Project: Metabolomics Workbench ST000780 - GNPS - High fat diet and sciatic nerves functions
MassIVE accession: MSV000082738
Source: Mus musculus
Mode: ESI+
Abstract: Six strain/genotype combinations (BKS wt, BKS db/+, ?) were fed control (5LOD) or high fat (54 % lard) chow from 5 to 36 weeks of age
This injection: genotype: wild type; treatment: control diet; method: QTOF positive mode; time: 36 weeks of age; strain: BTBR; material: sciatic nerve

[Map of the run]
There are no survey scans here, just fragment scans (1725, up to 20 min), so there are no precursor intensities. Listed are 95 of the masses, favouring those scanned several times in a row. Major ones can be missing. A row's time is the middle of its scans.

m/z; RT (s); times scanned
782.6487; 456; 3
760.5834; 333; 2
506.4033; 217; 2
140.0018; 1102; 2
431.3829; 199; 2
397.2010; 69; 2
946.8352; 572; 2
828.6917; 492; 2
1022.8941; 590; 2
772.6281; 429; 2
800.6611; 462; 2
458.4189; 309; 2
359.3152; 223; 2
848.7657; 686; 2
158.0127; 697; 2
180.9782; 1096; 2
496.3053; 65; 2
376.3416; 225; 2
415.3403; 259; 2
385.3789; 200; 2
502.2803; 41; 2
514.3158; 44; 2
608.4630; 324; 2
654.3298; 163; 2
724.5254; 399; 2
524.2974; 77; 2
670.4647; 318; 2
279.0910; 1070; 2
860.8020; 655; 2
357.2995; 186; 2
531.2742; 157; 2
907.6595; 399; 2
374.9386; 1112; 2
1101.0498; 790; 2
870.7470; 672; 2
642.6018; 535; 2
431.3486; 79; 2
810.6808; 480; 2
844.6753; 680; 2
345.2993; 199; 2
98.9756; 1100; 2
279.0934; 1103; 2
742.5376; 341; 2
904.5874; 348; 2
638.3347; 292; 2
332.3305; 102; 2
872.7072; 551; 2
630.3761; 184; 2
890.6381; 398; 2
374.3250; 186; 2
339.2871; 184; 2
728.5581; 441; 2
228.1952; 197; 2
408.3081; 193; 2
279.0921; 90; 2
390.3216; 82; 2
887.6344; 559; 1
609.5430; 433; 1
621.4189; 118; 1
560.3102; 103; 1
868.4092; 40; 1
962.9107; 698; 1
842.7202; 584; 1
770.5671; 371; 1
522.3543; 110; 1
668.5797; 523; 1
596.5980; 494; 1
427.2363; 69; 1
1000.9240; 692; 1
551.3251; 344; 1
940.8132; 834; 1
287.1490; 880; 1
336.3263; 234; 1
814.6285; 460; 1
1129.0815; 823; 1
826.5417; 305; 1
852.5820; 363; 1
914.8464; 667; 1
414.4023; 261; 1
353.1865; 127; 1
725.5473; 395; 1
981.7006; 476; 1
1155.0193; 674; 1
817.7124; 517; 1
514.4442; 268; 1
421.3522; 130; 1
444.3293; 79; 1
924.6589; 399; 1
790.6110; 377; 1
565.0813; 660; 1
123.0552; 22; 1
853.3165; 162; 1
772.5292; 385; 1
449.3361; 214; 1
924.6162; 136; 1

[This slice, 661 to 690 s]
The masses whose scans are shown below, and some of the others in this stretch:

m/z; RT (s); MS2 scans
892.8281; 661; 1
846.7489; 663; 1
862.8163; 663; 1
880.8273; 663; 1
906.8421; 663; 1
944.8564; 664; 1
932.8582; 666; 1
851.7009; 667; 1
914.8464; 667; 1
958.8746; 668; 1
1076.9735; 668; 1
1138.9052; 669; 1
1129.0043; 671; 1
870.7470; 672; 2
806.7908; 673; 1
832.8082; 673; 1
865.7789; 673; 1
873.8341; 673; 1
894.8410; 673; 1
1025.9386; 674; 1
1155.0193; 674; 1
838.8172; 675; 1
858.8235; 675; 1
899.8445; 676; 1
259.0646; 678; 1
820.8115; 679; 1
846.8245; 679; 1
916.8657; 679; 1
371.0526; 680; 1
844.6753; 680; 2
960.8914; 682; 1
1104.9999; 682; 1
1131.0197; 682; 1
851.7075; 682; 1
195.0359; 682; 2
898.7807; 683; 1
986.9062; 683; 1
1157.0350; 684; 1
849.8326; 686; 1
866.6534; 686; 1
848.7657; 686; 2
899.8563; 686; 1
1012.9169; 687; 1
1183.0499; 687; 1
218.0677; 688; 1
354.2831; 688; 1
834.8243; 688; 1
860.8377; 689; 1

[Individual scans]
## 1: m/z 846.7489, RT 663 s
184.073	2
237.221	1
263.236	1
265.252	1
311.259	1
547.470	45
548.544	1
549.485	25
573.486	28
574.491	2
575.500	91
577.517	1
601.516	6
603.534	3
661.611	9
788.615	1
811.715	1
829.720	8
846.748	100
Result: Lipid: TG 50:3 (C53H96O6, [M+NH4]+). Sum composition; the individual chains are not resolved.
Peak formulas, by exact mass: 846.748 C53H100NO6+ (precursor); 661.611 C43H81O4+; 601.516 C39H69O4+; 575.500 C37H67O4+; 573.486 C37H65O4+; 549.485 C35H65O4+; 547.470 C35H63O4+

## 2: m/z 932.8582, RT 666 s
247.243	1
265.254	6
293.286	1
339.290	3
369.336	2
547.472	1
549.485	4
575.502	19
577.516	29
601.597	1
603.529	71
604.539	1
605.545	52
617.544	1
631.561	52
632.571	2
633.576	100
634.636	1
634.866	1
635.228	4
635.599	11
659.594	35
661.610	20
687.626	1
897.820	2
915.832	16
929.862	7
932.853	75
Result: Lipid: TG 56:2 (C59H110O6, [M+NH4]+).
Peak formulas, by exact mass: 932.853 C59H114NO6+ (precursor); 915.832 C59H111O6+ (NH3 lost); 661.610 C43H81O4+; 659.594 C43H79O4+; 635.599 C41H79O4+; 631.561 C41H75O4+; 605.545 C39H73O4+; 603.529 C39H71O4+; 577.516 C37H69O4+; 575.502 C37H67O4+; 549.485 C35H65O4+; 265.254 C18H33O+

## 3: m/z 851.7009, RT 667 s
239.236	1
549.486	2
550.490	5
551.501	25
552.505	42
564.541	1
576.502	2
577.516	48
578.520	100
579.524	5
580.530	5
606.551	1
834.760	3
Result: Comes out with scan 1, and together they fit one molecule, C53H96O6, as [M+NH4]+ there and [M+Na]+ here. That would make the ion C53H96NaO6+.

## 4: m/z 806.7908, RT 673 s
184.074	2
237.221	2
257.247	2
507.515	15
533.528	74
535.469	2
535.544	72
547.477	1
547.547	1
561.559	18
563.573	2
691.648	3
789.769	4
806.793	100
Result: Best ion formula, uncertain: C52H104NO4+. (p = 0.62).
Peak formulas, by exact mass: 806.793 C52H104NO4+ (precursor); 789.769 C52H101O4+ (NH3 lost); 561.559 C38H73O2+; 535.544 C36H71O2+; 533.528 C36H69O2+; 507.515 C34H67O2+

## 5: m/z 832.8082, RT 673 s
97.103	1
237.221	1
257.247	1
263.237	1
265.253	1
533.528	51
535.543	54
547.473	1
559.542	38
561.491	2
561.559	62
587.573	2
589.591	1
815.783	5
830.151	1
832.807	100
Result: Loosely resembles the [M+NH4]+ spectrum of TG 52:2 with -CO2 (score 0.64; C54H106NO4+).

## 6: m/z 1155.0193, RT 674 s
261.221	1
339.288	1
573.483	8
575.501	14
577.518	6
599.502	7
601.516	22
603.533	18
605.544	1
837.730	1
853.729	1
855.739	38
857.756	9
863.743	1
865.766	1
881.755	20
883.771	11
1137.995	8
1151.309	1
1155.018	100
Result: Likely formula C73H132O8 ([M+NH4]+, ion C73H136NO8+). (p = 0.99).
Peak formulas, by exact mass: 1155.018 C73H136NO8+ (precursor); 1137.995 C73H133O8+ (NH3 lost); 883.771 C57H103O6+; 881.755 C57H101O6+; 857.756 C55H101O6+; 855.739 C55H99O6+
Structure candidates for C73H132O8 [M+NH4]+, most likely first: CCCCCC=CCC=CCCCCCCCC(=O)OCC(COC(=O)CCCCCCCC=CCC=CCCCCC)OC(=O)CCCCCCCC(CCCCCCCCC)OC(=O)CCCCCCCCCCCCCCC (0.22); CCCCCC=CCC=CCCCCCCCC(=O)OCC(COC(=O)CCCCCCCC=CCC=CCCCCC)OC(=O)CCCCCC(CCCCCCCCCCC)OC(=O)CCCCCCCCCCCCCCC (0.18); CCCCCC=CCC=CCCCCCCCC(=O)OCC(COC(=O)CCCCCCCC=CCC=CCCCCC)OC(=O)CCCC(CCCCCCCCCCCCC)OC(=O)CCCCCCCCCCCCCCC (0.13); none of these (0.47)

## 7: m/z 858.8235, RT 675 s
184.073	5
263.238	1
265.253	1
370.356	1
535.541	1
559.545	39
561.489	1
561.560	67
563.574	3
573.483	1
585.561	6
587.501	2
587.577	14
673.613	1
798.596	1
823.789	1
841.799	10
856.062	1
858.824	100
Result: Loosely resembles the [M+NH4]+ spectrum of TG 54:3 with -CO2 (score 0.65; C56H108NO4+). Losses from the precursor: NH3 to 841.799.

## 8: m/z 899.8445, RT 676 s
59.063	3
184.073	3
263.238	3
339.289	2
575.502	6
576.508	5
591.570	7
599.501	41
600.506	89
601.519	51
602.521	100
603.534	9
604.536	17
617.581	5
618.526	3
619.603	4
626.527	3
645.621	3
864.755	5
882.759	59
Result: Best ion formula, uncertain: C59H111O5+. This ion alone may not settle the call.

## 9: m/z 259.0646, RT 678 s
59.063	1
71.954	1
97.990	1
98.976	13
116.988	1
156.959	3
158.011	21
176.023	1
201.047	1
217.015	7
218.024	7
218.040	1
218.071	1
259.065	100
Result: Probably not a sample metabolite as such: iron adduct ion, FeC13H17NO+. (p = 0.67)

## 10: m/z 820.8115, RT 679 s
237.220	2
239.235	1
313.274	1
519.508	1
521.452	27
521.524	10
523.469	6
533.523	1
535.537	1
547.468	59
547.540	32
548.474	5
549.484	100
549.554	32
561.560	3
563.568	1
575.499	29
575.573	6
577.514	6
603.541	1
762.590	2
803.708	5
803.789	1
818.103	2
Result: Best ion formula, uncertain: C53H106NO4+. This ion alone may not settle the call. Much of the strong signal is not assigned to this ion.

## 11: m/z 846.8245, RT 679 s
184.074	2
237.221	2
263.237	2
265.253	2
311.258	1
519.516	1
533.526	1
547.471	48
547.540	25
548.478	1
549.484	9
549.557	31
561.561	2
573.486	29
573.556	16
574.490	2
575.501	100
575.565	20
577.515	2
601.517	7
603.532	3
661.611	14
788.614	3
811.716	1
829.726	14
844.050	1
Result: Best ion formula, uncertain: C55H108NO4+. This ion alone may not settle the call.

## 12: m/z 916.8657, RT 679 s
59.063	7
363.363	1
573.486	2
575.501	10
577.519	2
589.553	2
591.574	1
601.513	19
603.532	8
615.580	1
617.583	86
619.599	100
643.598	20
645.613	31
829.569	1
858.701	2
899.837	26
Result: Best ion formula, uncertain: C59H114NO5+.
Peak formulas, by exact mass: 899.837 C59H111O5+ (NH3 lost); 645.613 C43H81O3+; 643.598 C43H79O3+; 619.599 C41H79O3+; 617.583 C41H77O3+; 603.532 C39H71O4+; 575.501 C37H67O4+

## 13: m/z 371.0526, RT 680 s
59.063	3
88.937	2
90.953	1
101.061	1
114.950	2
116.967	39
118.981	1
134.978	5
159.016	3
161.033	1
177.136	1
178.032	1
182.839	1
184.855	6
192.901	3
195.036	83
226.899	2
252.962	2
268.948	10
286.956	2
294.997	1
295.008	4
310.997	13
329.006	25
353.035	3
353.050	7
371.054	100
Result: Likely metal adduct ion. (p = 0.78)

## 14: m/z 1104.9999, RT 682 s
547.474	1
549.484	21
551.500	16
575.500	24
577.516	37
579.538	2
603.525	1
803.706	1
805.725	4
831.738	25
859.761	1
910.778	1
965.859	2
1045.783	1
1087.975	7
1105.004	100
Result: Ion formula C69H134NO8+; adduct and structure open.

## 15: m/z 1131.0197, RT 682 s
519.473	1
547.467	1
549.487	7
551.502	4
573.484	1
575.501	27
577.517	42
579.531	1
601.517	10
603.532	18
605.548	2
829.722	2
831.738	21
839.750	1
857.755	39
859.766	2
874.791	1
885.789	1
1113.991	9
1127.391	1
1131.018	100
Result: Likely formula C71H132O8 ([M+NH4]+, ion C71H136NO8+).

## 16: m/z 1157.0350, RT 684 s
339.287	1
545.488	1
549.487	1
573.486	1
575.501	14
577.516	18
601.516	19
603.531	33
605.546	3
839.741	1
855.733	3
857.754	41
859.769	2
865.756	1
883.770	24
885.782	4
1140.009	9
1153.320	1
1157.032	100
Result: Likely formula C73H134O8 ([M+NH4]+, ion C73H138NO8+).

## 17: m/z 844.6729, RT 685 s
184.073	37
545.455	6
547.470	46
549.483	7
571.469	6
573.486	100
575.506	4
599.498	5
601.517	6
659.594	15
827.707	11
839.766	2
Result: Best ion formula, uncertain: C48H95NO8P+. (p = 0.59).
Peak formulas, by exact mass: 659.594 C43H79O4+; 547.470 C35H63O4+; 184.073 C5H15NO4P+

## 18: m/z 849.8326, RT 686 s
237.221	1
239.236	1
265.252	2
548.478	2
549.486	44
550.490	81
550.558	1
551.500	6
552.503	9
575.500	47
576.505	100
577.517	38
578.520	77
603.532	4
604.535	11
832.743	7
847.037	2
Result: Best ion formula, uncertain: C54H109N2O4+. This ion alone may not settle the call. Much of the strong signal is not assigned to this ion.

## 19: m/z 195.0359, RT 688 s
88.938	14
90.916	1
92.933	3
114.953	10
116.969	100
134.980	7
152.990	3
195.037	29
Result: Likely inorganic or metal-containing ion. (p = 0.80)

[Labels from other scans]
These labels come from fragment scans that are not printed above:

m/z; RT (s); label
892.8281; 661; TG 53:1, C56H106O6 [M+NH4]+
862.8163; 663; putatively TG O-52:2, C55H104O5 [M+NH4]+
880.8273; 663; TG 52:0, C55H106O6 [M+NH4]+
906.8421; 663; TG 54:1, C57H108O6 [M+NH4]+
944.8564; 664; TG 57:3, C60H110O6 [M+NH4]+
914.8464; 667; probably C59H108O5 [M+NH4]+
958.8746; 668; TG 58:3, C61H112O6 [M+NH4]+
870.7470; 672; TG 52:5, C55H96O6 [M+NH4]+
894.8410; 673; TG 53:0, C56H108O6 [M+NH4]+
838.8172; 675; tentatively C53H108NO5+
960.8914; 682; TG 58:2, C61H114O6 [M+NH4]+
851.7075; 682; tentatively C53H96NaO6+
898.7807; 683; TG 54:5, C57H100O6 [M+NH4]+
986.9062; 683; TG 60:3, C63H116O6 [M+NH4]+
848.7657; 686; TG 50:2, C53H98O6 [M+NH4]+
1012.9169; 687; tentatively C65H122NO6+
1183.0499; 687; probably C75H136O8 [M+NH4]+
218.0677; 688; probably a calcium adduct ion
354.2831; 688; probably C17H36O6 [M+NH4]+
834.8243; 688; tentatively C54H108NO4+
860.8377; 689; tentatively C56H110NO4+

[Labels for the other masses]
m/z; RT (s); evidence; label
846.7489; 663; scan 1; TG 50:3, C53H96O6 [M+NH4]+
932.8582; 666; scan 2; TG 56:2, C59H110O6 [M+NH4]+
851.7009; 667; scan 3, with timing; probably [M+Na]+ of the molecule that gives 846.7489 (TG 50:3)
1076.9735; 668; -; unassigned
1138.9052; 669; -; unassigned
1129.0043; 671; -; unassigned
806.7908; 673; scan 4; tentatively C52H104NO4+
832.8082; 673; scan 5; unassigned
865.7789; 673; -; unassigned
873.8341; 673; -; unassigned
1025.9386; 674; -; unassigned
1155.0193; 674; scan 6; probably C73H132O8 [M+NH4]+
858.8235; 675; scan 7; unassigned
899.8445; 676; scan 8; tentatively C59H111O5+
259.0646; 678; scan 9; probably an iron adduct ion
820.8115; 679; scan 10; tentatively C53H106NO4+ (the spectrum may be mixed)
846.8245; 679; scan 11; tentatively C55H108NO4+
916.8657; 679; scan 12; tentatively C59H114NO5+
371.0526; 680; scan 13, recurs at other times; probably a metal adduct ion (perhaps background, or a peak's tail)
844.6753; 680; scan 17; tentatively C48H95NO8P+
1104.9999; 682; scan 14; probably C69H134NO8+
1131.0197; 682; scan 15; probably C71H132O8 [M+NH4]+
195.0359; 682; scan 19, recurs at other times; probably an inorganic or metal-containing ion (perhaps background, or a peak's tail)
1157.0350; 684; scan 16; probably C73H134O8 [M+NH4]+
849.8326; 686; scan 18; tentatively C54H109N2O4+ (the spectrum may be mixed)
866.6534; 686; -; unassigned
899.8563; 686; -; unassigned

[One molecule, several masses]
- At 663 s, 2 masses probably come from one molecule, TG 50:3 (C53H96O6): 846.7489 [M+NH4]+ and 851.7009 [M+Na]+.